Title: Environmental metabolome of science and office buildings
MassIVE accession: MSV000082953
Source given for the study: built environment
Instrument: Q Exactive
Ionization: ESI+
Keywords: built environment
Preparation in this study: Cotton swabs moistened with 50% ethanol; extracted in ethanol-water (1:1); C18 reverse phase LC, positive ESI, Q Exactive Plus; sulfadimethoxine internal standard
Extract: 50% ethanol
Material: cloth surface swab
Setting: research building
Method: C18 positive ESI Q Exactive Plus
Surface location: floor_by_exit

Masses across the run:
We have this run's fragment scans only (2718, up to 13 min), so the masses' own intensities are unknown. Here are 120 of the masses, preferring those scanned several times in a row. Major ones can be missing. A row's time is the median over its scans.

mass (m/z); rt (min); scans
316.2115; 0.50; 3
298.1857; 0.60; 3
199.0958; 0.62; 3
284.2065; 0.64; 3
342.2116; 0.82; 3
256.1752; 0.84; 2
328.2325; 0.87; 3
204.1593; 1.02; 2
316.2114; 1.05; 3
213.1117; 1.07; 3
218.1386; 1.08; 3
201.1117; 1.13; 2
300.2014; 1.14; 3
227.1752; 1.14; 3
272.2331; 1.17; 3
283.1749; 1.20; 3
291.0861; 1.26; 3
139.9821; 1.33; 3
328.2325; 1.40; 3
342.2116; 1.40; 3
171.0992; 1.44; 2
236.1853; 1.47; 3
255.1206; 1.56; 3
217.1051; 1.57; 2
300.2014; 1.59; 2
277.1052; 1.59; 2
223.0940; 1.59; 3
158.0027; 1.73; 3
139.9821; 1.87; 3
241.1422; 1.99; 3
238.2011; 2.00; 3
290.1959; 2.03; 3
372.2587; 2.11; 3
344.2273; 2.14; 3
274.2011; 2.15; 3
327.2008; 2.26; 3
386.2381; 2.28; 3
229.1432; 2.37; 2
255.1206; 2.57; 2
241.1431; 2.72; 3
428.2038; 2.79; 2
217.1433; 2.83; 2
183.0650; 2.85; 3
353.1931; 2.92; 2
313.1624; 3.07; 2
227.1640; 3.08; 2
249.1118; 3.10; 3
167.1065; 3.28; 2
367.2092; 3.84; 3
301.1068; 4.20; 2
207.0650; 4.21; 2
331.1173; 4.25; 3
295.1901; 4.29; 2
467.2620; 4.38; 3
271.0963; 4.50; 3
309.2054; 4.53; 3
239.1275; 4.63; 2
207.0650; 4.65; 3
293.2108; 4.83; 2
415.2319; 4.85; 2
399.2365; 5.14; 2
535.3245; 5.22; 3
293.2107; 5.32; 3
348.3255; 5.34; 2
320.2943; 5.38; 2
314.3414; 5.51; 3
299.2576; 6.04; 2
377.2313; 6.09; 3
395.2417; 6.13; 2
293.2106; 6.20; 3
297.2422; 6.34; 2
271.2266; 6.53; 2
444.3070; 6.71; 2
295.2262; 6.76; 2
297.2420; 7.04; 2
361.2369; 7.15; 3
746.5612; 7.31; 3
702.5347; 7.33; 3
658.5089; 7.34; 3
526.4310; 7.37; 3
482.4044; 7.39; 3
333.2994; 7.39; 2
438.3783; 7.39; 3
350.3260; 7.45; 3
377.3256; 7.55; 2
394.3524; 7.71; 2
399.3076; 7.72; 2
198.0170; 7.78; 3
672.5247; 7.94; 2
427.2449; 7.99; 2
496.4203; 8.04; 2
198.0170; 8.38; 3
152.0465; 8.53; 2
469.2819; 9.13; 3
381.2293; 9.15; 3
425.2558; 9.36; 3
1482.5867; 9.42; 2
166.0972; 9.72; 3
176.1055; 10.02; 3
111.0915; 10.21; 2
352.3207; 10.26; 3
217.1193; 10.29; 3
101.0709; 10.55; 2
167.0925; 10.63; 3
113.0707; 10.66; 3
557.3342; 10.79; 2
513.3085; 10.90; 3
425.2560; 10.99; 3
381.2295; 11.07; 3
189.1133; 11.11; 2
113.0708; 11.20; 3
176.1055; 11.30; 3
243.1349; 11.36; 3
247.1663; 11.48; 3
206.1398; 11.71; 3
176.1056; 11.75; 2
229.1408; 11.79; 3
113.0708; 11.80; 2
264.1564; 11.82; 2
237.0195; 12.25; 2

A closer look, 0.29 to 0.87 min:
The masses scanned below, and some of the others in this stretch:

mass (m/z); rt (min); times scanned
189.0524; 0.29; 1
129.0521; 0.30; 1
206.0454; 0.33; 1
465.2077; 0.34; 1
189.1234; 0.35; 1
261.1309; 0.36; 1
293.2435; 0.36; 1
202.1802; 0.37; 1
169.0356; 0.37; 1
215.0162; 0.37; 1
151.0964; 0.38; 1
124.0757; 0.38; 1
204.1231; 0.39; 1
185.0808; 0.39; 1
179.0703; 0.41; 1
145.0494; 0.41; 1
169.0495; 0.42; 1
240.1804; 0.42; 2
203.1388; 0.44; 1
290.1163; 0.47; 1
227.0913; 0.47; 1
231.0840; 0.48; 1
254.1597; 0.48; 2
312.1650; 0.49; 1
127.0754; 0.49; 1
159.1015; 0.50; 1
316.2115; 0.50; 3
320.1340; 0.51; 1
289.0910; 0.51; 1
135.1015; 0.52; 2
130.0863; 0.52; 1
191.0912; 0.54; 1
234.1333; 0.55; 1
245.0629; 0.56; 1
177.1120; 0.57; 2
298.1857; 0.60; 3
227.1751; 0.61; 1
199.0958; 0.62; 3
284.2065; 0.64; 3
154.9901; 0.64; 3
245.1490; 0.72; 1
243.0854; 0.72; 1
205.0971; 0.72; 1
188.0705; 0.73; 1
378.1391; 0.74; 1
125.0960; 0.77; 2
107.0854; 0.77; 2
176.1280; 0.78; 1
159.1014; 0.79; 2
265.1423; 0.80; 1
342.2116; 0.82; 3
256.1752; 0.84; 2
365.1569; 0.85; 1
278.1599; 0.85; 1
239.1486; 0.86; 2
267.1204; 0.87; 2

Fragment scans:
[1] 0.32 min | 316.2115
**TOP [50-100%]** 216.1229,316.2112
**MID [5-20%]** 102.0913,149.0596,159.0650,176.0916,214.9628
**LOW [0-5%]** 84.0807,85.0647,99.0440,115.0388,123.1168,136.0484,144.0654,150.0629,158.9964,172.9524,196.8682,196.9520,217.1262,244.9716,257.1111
Tentatively COC(=O)CCC(=O)OCCN1C(C)(C)CC(O)CC1(C)C (C16H29NO5, [M+H]+). (p = 0.62).
Peak formulas, by exact mass: 84.0807 C5H10N+; 85.0647 C5H9O+; 102.0913 C5H12NO+; 115.0388 C5H7O3+; 123.1168 C9H15+ (loss of C7H15NO5); 149.0596 C9H9O2+; 159.0650 C7H11O4+ (loss of C9H19NO); 176.0916 C7H14NO4+ (loss of C9H16O); 216.1229 C10H18NO4+ (loss of C6H12O); 316.2112 C16H30NO5+ (precursor)
Ranked candidates for C16H29NO5 [M+H]+: 62% COC(=O)CCC(=O)OCCN1C(C)(C)CC(O)CC1(C)C; 6% C=C(CC(=O)OC)OOCCN1C(C)(C)CC(O)CC1(C)C; 3% COC(=O)CCC(=O)OCCN1C(C)(C)CCC(O)C1(C)C; 29% something else

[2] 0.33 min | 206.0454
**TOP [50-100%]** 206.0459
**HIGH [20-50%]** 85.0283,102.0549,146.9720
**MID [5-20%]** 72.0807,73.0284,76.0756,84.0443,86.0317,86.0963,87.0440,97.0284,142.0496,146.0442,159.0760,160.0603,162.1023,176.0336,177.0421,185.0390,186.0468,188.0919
Tentatively choline sulfate, C[N+](C)(C)CCOS(=O)(=O)[O-] (C5H13NO4S, [M+Na]+). This spectrum alone may not be enough to confirm it. (p = 0.57).
Peak formulas, by exact mass: 72.0807 C4H10N+ (loss of CH3NaO4S); 73.0284 C3H5O2+; 76.0756 C3H10NO+ (loss of C2H3NaO3S); 84.0443 C4H6NO+; 85.0283 C4H5O2+; 86.0963 C5H12N+ (loss of HNaO4S); 87.0440 C4H7O2+; 97.0284 C5H5O2+; 102.0549 C4H8NO2+; 146.9720 C2H4NaO4S+ (loss of C3H9N); 206.0459 C5H13NNaO4S+ (precursor)
Ranked candidates for C5H13NO4S [M+Na]+: 57% choline sulfate, C[N+](C)(C)CCOS(=O)(=O)[O-]; 43% something else

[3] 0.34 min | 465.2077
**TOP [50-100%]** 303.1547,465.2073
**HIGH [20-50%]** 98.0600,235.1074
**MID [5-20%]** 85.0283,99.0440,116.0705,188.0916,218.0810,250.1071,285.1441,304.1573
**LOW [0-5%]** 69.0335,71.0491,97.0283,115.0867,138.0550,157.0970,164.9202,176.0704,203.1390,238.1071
[M+H]+ of C19H32N2O11; a weak lead is COC1=C(NC(CCC(N)=O)COC2OC(CO)C(O)C(O)C2O)CC(O)(CO)CC1=O or something close to it. (p = 0.52).
Peak formulas, by exact mass: 71.0491 C4H7O+; 85.0283 C4H5O2+; 98.0600 C5H8NO+; 99.0440 C5H7O2+; 116.0705 C5H10NO2+; 176.0704 C10H10NO2+; 188.0916 C8H14NO4+; 218.0810 C12H12NO3+; 235.1074 C12H15N2O3+; 238.1071 C12H16NO4+; 250.1071 C13H16NO4+; 285.1441 C13H21N2O5+ (loss of C6H12O6); 303.1547 C13H23N2O6+ (loss of C6H10O5); 465.2073 C19H33N2O11+ (precursor)
Ranked candidates for C19H32N2O11 [M+H]+: 26% COC1=C(NC(CCC(N)=O)COC2OC(CO)C(O)C(O)C2O)CC(O)(CO)CC1=O; 13% COC1=C(NC(CCC(N)=O)COC2C(CO)OC(O)C(O)C2O)CC(O)(CO)CC1=O; 61% something else

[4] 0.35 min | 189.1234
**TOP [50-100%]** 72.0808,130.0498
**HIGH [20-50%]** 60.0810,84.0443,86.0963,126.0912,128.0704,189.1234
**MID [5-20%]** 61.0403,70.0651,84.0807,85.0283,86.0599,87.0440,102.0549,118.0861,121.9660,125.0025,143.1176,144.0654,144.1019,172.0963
C8H17N2O3+; most likely C8H16N2O3 as [M+H]+. No structure assigned. (p = 0.84).
Peak formulas, by exact mass: 60.0810 C3H10N+ (loss of C5H7NO3); 70.0651 C4H8N+ (loss of C4H9NO3); 72.0808 C4H10N+ (loss of C4H7NO3); 84.0443 C4H6NO+ (loss of C4H11NO2); 84.0807 C5H10N+ (loss of C3H7NO3); 85.0283 C4H5O2+ (loss of C4H12N2O); 86.0599 C4H8NO+ (loss of C4H9NO2); 86.0963 C5H12N+ (loss of C3H5NO3); 87.0440 C4H7O2+ (loss of C4H10N2O); 102.0549 C4H8NO2+ (loss of C4H9NO); 118.0861 C5H12NO2+ (loss of C3H5NO); 126.0912 C7H12NO+ (loss of CH5NO2); 128.0704 C6H10NO2+ (loss of C2H7NO); 130.0498 C5H8NO3+ (loss of C3H9N); 143.1176 C7H15N2O+ (loss of CH2O2); 144.0654 C6H10NO3+ (loss of C2H7N); 144.1019 C7H14NO2+ (loss of CH3NO); 172.0963 C8H14NO3+ (loss of NH3); 189.1234 C8H17N2O3+ (precursor)

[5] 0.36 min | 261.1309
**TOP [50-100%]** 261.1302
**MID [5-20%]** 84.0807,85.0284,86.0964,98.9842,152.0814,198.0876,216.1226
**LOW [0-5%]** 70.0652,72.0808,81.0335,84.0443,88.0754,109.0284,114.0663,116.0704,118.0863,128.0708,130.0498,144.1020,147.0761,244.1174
Fragments with one fitting formula: 152.0814 C7H10N3O+, 144.1020 C7H14NO2+, 128.0708 C6H10NO2+, 118.0863 C5H12NO2+, 116.0704 C5H10NO2+, 114.0663 C4H8N3O+, 88.0754 C4H10NO+, 86.0964 C5H12N+, 84.0807 C5H10N+, 84.0443 C4H6NO+, 81.0335 C5H5O+, 72.0808 C4H10N+, 70.0652 C4H8N+. Commonly read as 86.0964 (leucine or isoleucine immonium), 84.0807 (lysine or pipecolate immonium), 84.0443 (glutamate or glutamine fragment), though other structures fit. No formula scored well. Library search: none.

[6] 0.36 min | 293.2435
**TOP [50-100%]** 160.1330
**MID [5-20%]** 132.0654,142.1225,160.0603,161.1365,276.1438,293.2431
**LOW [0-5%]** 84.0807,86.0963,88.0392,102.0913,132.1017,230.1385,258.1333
C14H32N2O4, seen as [M+H]+; assigned to Edetol, CC(O)CN(CCN(CC(C)O)CC(C)O)CC(C)O. (p = 0.92). Likely class: Organonitrogen compounds.
Peak formulas, by exact mass: 132.0654 C5H10NO3+; 142.1225 C8H16NO+; 160.1330 C8H18NO2+ (piece *CCN(CC(C)O)CC(C)O); 293.2431 C14H33N2O4+ (precursor)
Ranked candidates for C14H32N2O4 [M+H]+: 92% Edetol, CC(O)CN(CCN(CC(C)O)CC(C)O)CC(C)O; 8% something else

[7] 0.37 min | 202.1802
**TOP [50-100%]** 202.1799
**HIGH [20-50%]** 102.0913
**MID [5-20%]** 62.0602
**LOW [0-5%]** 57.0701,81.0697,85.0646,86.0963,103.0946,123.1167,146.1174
Likely 4-Hydroxy-1-(2-hydroxyethyl)-2,2,6,6-tetramethylpiperidine, CC1(C)CC(O)CC(C)(C)N1CCO (C11H23NO2, [M+H]+). (p = 0.78). Likely class: Piperidines.
Peak formulas, by exact mass: 62.0602 C2H8NO+ (loss of C9H16O); 85.0646 C5H9O+ (loss of C6H15NO); 86.0963 C5H12N+ (loss of C6H12O2); 102.0913 C5H12NO+ (loss of C6H12O); 123.1167 C9H15+; 146.1174 C7H16NO2+ (loss of C4H8); 202.1799 C11H24NO2+ (precursor)
Ranked candidates for C11H23NO2 [M+H]+: 78% 4-Hydroxy-1-(2-hydroxyethyl)-2,2,6,6-tetramethylpiperidine, CC1(C)CC(O)CC(C)(C)N1CCO; 4% 1-(2-hydroxyethyl)-2,2,5,6-tetramethylpiperidin-4-ol, CC1C(O)CC(C)(C)N(CCO)C1C; 4% 1-(2-hydroxyethyl)-2,2,5,5-tetramethylpiperidin-4-ol, CC1(C)CN(CCO)C(C)(C)CC1O; 14% something else

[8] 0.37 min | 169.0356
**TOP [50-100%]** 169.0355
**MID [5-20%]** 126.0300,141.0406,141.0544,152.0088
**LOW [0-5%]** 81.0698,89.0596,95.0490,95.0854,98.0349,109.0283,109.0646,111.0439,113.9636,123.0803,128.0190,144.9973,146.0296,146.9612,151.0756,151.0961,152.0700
Tentatively Uric acid, O=c1[nH]c(=O)c2[nH]c(O)nc2[nH]1 (C5H4N4O3, [M+H]+). A better scan would help confirm this. (p = 0.54).
Peak formulas, by exact mass: 98.0349 C3H4N3O+ (loss of C2HNO2); 126.0300 C4H4N3O2+ (loss of HNCO); 141.0406 C4H5N4O2+ (loss of CO); 169.0355 C5H5N4O3+ (precursor)
Ranked candidates for C5H4N4O3 [M+H]+: 54% Uric acid, O=c1[nH]c(=O)c2[nH]c(O)nc2[nH]1; 46% something else

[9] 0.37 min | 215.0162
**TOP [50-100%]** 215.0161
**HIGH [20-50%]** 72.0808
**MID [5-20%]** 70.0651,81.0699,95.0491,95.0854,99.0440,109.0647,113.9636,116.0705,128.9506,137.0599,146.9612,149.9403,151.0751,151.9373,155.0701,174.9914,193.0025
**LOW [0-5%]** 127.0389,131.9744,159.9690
No formula scored well. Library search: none.

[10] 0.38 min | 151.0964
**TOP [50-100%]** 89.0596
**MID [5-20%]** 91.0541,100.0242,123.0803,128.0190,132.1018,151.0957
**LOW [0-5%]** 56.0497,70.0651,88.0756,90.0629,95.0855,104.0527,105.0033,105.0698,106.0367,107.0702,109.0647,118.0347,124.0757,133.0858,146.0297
Tentatively Triethylene glycol, OCCOCCOCCO (C6H14O4, [M+H]+). (p = 0.52).
Peak formulas, by exact mass: 89.0596 C4H9O2+ (loss of C2H6O2); 107.0702 C4H11O3+ (loss of C2H4O); 151.0957 C6H15O4+ (precursor)
Ranked candidates for C6H14O4 [M+H]+: 52% Triethylene glycol, OCCOCCOCCO; 48% something else

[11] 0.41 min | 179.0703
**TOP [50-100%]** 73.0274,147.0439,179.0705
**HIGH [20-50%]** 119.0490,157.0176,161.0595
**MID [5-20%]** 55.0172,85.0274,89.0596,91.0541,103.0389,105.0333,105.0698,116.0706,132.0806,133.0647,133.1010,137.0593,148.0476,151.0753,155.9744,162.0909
C10H11O3+; most likely C10H10O3 as [M+H]+. No structure assigned. (p = 0.80).
Peak formulas, by exact mass: 55.0172 C3H3O+ (loss of C7H8O2); 73.0274 C3H5O2+ (loss of C7H6O); 85.0274 C4H5O2+ (loss of C6H6O); 91.0541 C7H7+ (loss of C3H4O3); 103.0389 C4H7O3+ (loss of C6H4); 105.0333 C7H5O+ (loss of C3H6O2); 105.0698 C8H9+ (loss of C2H2O3); 119.0490 C8H7O+ (loss of C2H4O2); 133.0647 C9H9O+ (loss of CH2O2); 137.0593 C8H9O2+ (loss of C2H2O); 147.0439 C9H7O2+ (loss of CH4O); 151.0753 C9H11O2+ (loss of CO); 161.0595 C10H9O2+ (loss of H2O); 179.0705 C10H11O3+ (precursor)
Ranked candidates for C10H10O3 [M+H]+: 15% Methyl 4-hydroxycinnamate, COC(=O)C=Cc1ccc(O)cc1; 14% Coniferyl aldehyde, COc1cc(C=CC=O)ccc1O; 3% 3-(3-hydroxy-4-methoxyphenyl)prop-2-enal, COc1ccc(C=CC=O)cc1O; 68% something else

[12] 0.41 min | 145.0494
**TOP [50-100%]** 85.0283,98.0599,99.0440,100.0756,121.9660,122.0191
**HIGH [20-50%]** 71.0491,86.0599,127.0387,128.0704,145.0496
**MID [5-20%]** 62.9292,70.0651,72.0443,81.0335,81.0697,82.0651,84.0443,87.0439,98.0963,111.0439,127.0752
Mass differences fit H2O to 127.0387, CH2O2 to 99.0440, C2H4O2 to 85.0283, C2H2O3 to 71.0491. Fragments with one fitting formula: 127.0387 C6H7O3+, 111.0439 C6H7O2+, 99.0440 C5H7O2+, 87.0439 C4H7O2+, 85.0283 C4H5O2+, 84.0443 C4H6NO+, 82.0651 C5H8N+, 81.0335 C5H5O+, 72.0443 C3H6NO+, 71.0491 C4H7O+. No formula scored well. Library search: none.

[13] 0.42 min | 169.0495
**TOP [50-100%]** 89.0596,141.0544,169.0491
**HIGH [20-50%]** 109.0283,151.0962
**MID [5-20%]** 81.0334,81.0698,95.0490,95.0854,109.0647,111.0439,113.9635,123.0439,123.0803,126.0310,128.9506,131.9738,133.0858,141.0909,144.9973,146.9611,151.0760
C8H9O4+; most likely C8H8O4 as [M+H]+. No structure assigned.

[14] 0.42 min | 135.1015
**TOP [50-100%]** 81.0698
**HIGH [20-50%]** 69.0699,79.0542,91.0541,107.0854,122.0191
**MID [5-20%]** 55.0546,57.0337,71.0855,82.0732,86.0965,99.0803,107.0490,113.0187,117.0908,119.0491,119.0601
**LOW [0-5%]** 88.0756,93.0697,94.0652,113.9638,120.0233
Mass differences fit 2 H2O to 99.0803, 3 H2O to 81.0698. Fragments with one fitting formula: 117.0908 C6H13O2+, 86.0965 C5H12N+, 71.0855 C5H11+, 69.0699 C5H9+. No formula scored well. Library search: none.

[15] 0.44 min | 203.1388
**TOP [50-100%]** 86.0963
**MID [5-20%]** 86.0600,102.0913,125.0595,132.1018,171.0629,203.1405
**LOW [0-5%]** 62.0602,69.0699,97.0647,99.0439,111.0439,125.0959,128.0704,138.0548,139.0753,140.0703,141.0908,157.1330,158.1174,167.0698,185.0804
C9H19N2O3+; most likely C9H18N2O3 as [M+H]+. No structure assigned. (p = 0.93). Likely class: Carboxylic acids and derivatives.
Peak formulas, by exact mass: 62.0602 C2H8NO+ (loss of C7H11NO2); 86.0600 C4H8NO+ (loss of C5H11NO2); 86.0963 C5H12N+ (loss of C4H7NO3); 99.0439 C5H7O2+ (loss of C4H12N2O); 102.0913 C5H12NO+ (loss of C4H7NO2); 125.0595 C7H9O2+; 125.0959 C8H13O+ (loss of CH6N2O2); 128.0704 C6H10NO2+ (loss of C3H9NO); 132.1018 C6H14NO2+ (loss of C3H5NO); 139.0753 C8H11O2+; 157.1330 C8H17N2O+ (loss of CH2O2); 203.1405 C9H19N2O3+ (precursor)
Ranked candidates for C9H18N2O3 [M+H]+: 6% Ala-Ile, CCC(C)C(NC(=O)C(C)N)C(=O)O; 4% Ala-Leu, CC(C)CC(NC(=O)C(C)N)C(=O)O; 4% Leu-ala, CC(C)CC(N)C(=O)NC(C)C(=O)O; 86% something else

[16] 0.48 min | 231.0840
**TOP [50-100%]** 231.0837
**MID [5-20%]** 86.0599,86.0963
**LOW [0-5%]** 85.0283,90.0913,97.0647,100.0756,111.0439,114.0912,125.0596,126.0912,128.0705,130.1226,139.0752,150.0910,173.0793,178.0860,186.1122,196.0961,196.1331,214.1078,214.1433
Fragments with one fitting formula: 128.0705 C6H10NO2+, 126.0912 C7H12NO+, 100.0756 C5H10NO+, 86.0599 C4H8NO+. No formula scored well. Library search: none.

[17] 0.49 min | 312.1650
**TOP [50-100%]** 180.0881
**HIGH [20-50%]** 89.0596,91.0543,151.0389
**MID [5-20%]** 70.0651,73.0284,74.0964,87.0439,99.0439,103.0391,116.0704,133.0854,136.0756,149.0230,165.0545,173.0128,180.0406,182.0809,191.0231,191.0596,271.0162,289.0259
Tentative composition C12H26NO8+. A better scan would help confirm this.

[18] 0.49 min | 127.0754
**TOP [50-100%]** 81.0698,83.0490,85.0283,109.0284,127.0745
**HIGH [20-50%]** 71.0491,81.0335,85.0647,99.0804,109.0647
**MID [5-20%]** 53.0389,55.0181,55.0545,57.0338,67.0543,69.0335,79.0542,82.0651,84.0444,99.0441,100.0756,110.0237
C7H11O2+; most likely C7H10O2 as [M+H]+. No structure assigned. (p = 0.80).
Peak formulas, by exact mass: 53.0389 C4H5+ (loss of C3H6O2); 55.0181 C3H3O+ (loss of C4H8O); 55.0545 C4H7+ (loss of C3H4O2); 57.0338 C3H5O+ (loss of C4H6O); 67.0543 C5H7+ (loss of C2H4O2); 69.0335 C4H5O+ (loss of C3H6O); 71.0491 C4H7O+ (loss of C3H4O); 79.0542 C6H7+ (loss of CH4O2); 81.0335 C5H5O+ (loss of C2H6O); 81.0698 C6H9+ (loss of CH2O2); 83.0490 C5H7O+ (loss of C2H4O); 85.0283 C4H5O2+ (loss of C3H6); 85.0647 C5H9O+ (loss of C2H2O); 99.0441 C5H7O2+ (loss of C2H4); 99.0804 C6H11O+ (loss of CO); 109.0647 C7H9O+ (loss of H2O); 127.0745 C7H11O2+ (precursor)

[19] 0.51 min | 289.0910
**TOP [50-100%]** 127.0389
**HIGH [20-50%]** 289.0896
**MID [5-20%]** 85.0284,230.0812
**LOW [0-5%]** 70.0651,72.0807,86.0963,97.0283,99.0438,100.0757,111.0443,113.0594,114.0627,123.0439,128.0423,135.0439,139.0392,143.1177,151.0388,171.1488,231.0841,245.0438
Composition C12H17O8+; not identified further. (p = 1.00). Likely class: Organooxygen compounds.
Peak formulas, by exact mass: 85.0284 C4H5O2+; 113.0594 C6H9O2+ (loss of C6H8O6); 127.0389 C6H7O3+ (loss of C6H10O5); 289.0896 C12H17O8+ (precursor)

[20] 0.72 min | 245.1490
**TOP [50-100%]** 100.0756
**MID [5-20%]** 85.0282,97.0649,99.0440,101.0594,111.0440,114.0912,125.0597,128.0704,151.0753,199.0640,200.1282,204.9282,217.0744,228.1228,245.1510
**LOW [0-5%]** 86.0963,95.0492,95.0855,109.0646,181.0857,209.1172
C11H21N2O4+; most likely C11H20N2O4 as [M+H]+. No structure assigned. A better scan would help confirm this. (p = 0.77).
Peak formulas, by exact mass: 85.0282 C4H5O2+ (loss of C7H16N2O2); 86.0963 C5H12N+ (loss of C6H9NO4); 95.0492 C6H7O+ (loss of C5H14N2O3); 95.0855 C7H11+ (loss of C4H10N2O4); 97.0649 C6H9O+ (loss of C5H12N2O3); 99.0440 C5H7O2+ (loss of C6H14N2O2); 100.0756 C5H10NO+ (loss of C6H11NO3); 101.0594 C5H9O2+ (loss of C6H12N2O2); 109.0646 C7H9O+ (loss of C4H12N2O3); 111.0440 C6H7O2+ (loss of C5H14N2O2); 114.0912 C6H12NO+ (loss of C5H9NO3); 125.0597 C7H9O2+ (loss of C4H12N2O2); 128.0704 C6H10NO2+ (loss of C5H11NO2); 151.0753 C9H11O2+; 181.0857 C10H13O3+; 200.1282 C10H18NO3+ (loss of CH3NO); 228.1228 C11H18NO4+ (loss of NH3); 245.1510 C11H21N2O4+ (precursor)

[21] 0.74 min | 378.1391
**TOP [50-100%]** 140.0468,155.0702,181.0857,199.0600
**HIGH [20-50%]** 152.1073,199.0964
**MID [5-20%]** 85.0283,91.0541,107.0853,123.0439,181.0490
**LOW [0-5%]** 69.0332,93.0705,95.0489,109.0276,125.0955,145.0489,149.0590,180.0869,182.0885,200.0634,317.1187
Composition C15H24NO10+; not identified further. (p = 1.00). Likely class: Tannins.
Peak formulas, by exact mass: 85.0283 C4H5O2+; 91.0541 C7H7+; 95.0489 C6H7O+; 107.0853 C8H11+; 123.0439 C7H7O2+; 125.0955 C8H13O+; 140.0468 C7H8O3+•; 152.1073 C9H14NO+; 155.0702 C8H11O3+; 180.0869 C6H14NO5+ (loss of C9H10O5); 181.0490 C9H9O4+ (loss of C6H15NO6); 181.0857 C10H13O3+ (loss of C5H11NO7); 199.0600 C9H11O5+ (loss of C6H13NO5); 199.0964 C10H15O4+ (loss of C5H9NO6)

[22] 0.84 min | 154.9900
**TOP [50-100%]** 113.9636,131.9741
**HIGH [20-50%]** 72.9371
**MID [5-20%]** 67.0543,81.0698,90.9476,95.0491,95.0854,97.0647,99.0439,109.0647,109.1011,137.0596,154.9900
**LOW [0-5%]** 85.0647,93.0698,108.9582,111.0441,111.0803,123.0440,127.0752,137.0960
Probably not a sample metabolite as such: iron adduct ion, FeC4H7N2O+. (p = 0.89)

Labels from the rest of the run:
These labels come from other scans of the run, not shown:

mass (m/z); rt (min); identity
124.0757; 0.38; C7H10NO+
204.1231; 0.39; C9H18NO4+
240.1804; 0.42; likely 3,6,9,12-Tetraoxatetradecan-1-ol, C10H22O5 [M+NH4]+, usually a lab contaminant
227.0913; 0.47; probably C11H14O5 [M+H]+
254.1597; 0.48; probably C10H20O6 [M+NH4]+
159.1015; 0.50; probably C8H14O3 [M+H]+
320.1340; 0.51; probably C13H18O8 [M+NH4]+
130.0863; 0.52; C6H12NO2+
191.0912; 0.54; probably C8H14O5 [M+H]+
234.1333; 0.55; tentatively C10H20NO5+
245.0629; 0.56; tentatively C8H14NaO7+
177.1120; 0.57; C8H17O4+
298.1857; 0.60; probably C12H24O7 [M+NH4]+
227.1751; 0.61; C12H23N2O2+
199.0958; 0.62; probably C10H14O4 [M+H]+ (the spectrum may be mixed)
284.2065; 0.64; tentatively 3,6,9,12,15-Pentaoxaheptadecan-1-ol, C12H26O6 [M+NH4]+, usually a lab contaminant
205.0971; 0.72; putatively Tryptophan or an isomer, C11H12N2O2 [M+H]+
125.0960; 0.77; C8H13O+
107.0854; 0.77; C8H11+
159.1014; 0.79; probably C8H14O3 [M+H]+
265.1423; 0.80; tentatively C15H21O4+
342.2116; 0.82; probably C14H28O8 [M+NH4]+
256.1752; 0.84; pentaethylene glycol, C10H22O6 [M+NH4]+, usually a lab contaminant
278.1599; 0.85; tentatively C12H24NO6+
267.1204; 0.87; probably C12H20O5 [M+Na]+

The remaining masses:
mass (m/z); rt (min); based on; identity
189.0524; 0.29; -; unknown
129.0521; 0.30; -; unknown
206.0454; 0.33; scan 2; tentatively choline sulfate, C5H13NO4S [M+Na]+
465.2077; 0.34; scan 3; tentatively COC1=C(NC(CCC(N)=O)COC2OC(CO)C(O)C(O)C2O)CC(O)(CO)CC1=O or an isomer, C19H32N2O11 [M+H]+
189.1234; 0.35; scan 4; probably C8H16N2O3 [M+H]+
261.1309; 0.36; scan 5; unknown
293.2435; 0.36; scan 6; Edetol, C14H32N2O4 [M+H]+, usually a lab contaminant
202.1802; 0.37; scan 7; likely 4-Hydroxy-1-(2-hydroxyethyl)-2,2,6,6-tetramethylpiperidine, C11H23NO2 [M+H]+, usually a lab contaminant
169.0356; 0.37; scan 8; tentatively Uric acid, C5H4N4O3 [M+H]+
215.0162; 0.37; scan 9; unknown
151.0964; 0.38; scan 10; tentatively Triethylene glycol, C6H14O4 [M+H]+, usually a lab contaminant
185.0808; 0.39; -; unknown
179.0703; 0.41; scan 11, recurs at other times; probably C10H10O3 [M+H]+ (perhaps background, or a peak's tail)
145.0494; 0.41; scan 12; unknown
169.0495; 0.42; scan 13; probably C8H8O4 [M+H]+
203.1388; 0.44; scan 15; probably C9H18N2O3 [M+H]+
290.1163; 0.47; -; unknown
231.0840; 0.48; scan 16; unknown
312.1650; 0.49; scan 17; tentatively C12H26NO8+
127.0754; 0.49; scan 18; probably C7H10O2 [M+H]+
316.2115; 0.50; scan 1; tentatively COC(=O)CCC(=O)OCCN1C(C)(C)CC(O)CC1(C)C, C16H29NO5 [M+H]+, usually a lab contaminant
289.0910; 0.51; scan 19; C12H17O8+
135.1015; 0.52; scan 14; unknown
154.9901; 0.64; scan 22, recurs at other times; probably an iron adduct ion (perhaps background, or a peak's tail)
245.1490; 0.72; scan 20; probably C11H20N2O4 [M+H]+
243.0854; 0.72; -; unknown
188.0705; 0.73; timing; probably [M+H-NH3]+ of the molecule that gives 205.0971 (putatively Tryptophan or an isomer)
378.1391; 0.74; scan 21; C15H24NO10+
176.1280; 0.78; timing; probably [M+NH4]+ of the molecule that gives 159.1014 (C8H14O3)
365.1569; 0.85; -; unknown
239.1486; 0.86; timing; probably [M+H]+ of the molecule that gives 256.1752 (pentaethylene glycol), usually a lab contaminant

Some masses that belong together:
- At 0.72 min, 2 masses probably come from one molecule, putatively Tryptophan or an isomer (C11H12N2O2): 205.0971 [M+H]+ and 188.0705 [M+H-NH3]+.
- At 0.79 min, 2 masses probably come from one molecule, C8H14O3: 159.1014 [M+H]+ and 176.1280 [M+NH4]+.
- At 0.84 min, 2 masses probably come from one molecule, pentaethylene glycol (C10H22O6), usually a lab contaminant: 256.1752 [M+NH4]+ and 239.1486 [M+H]+.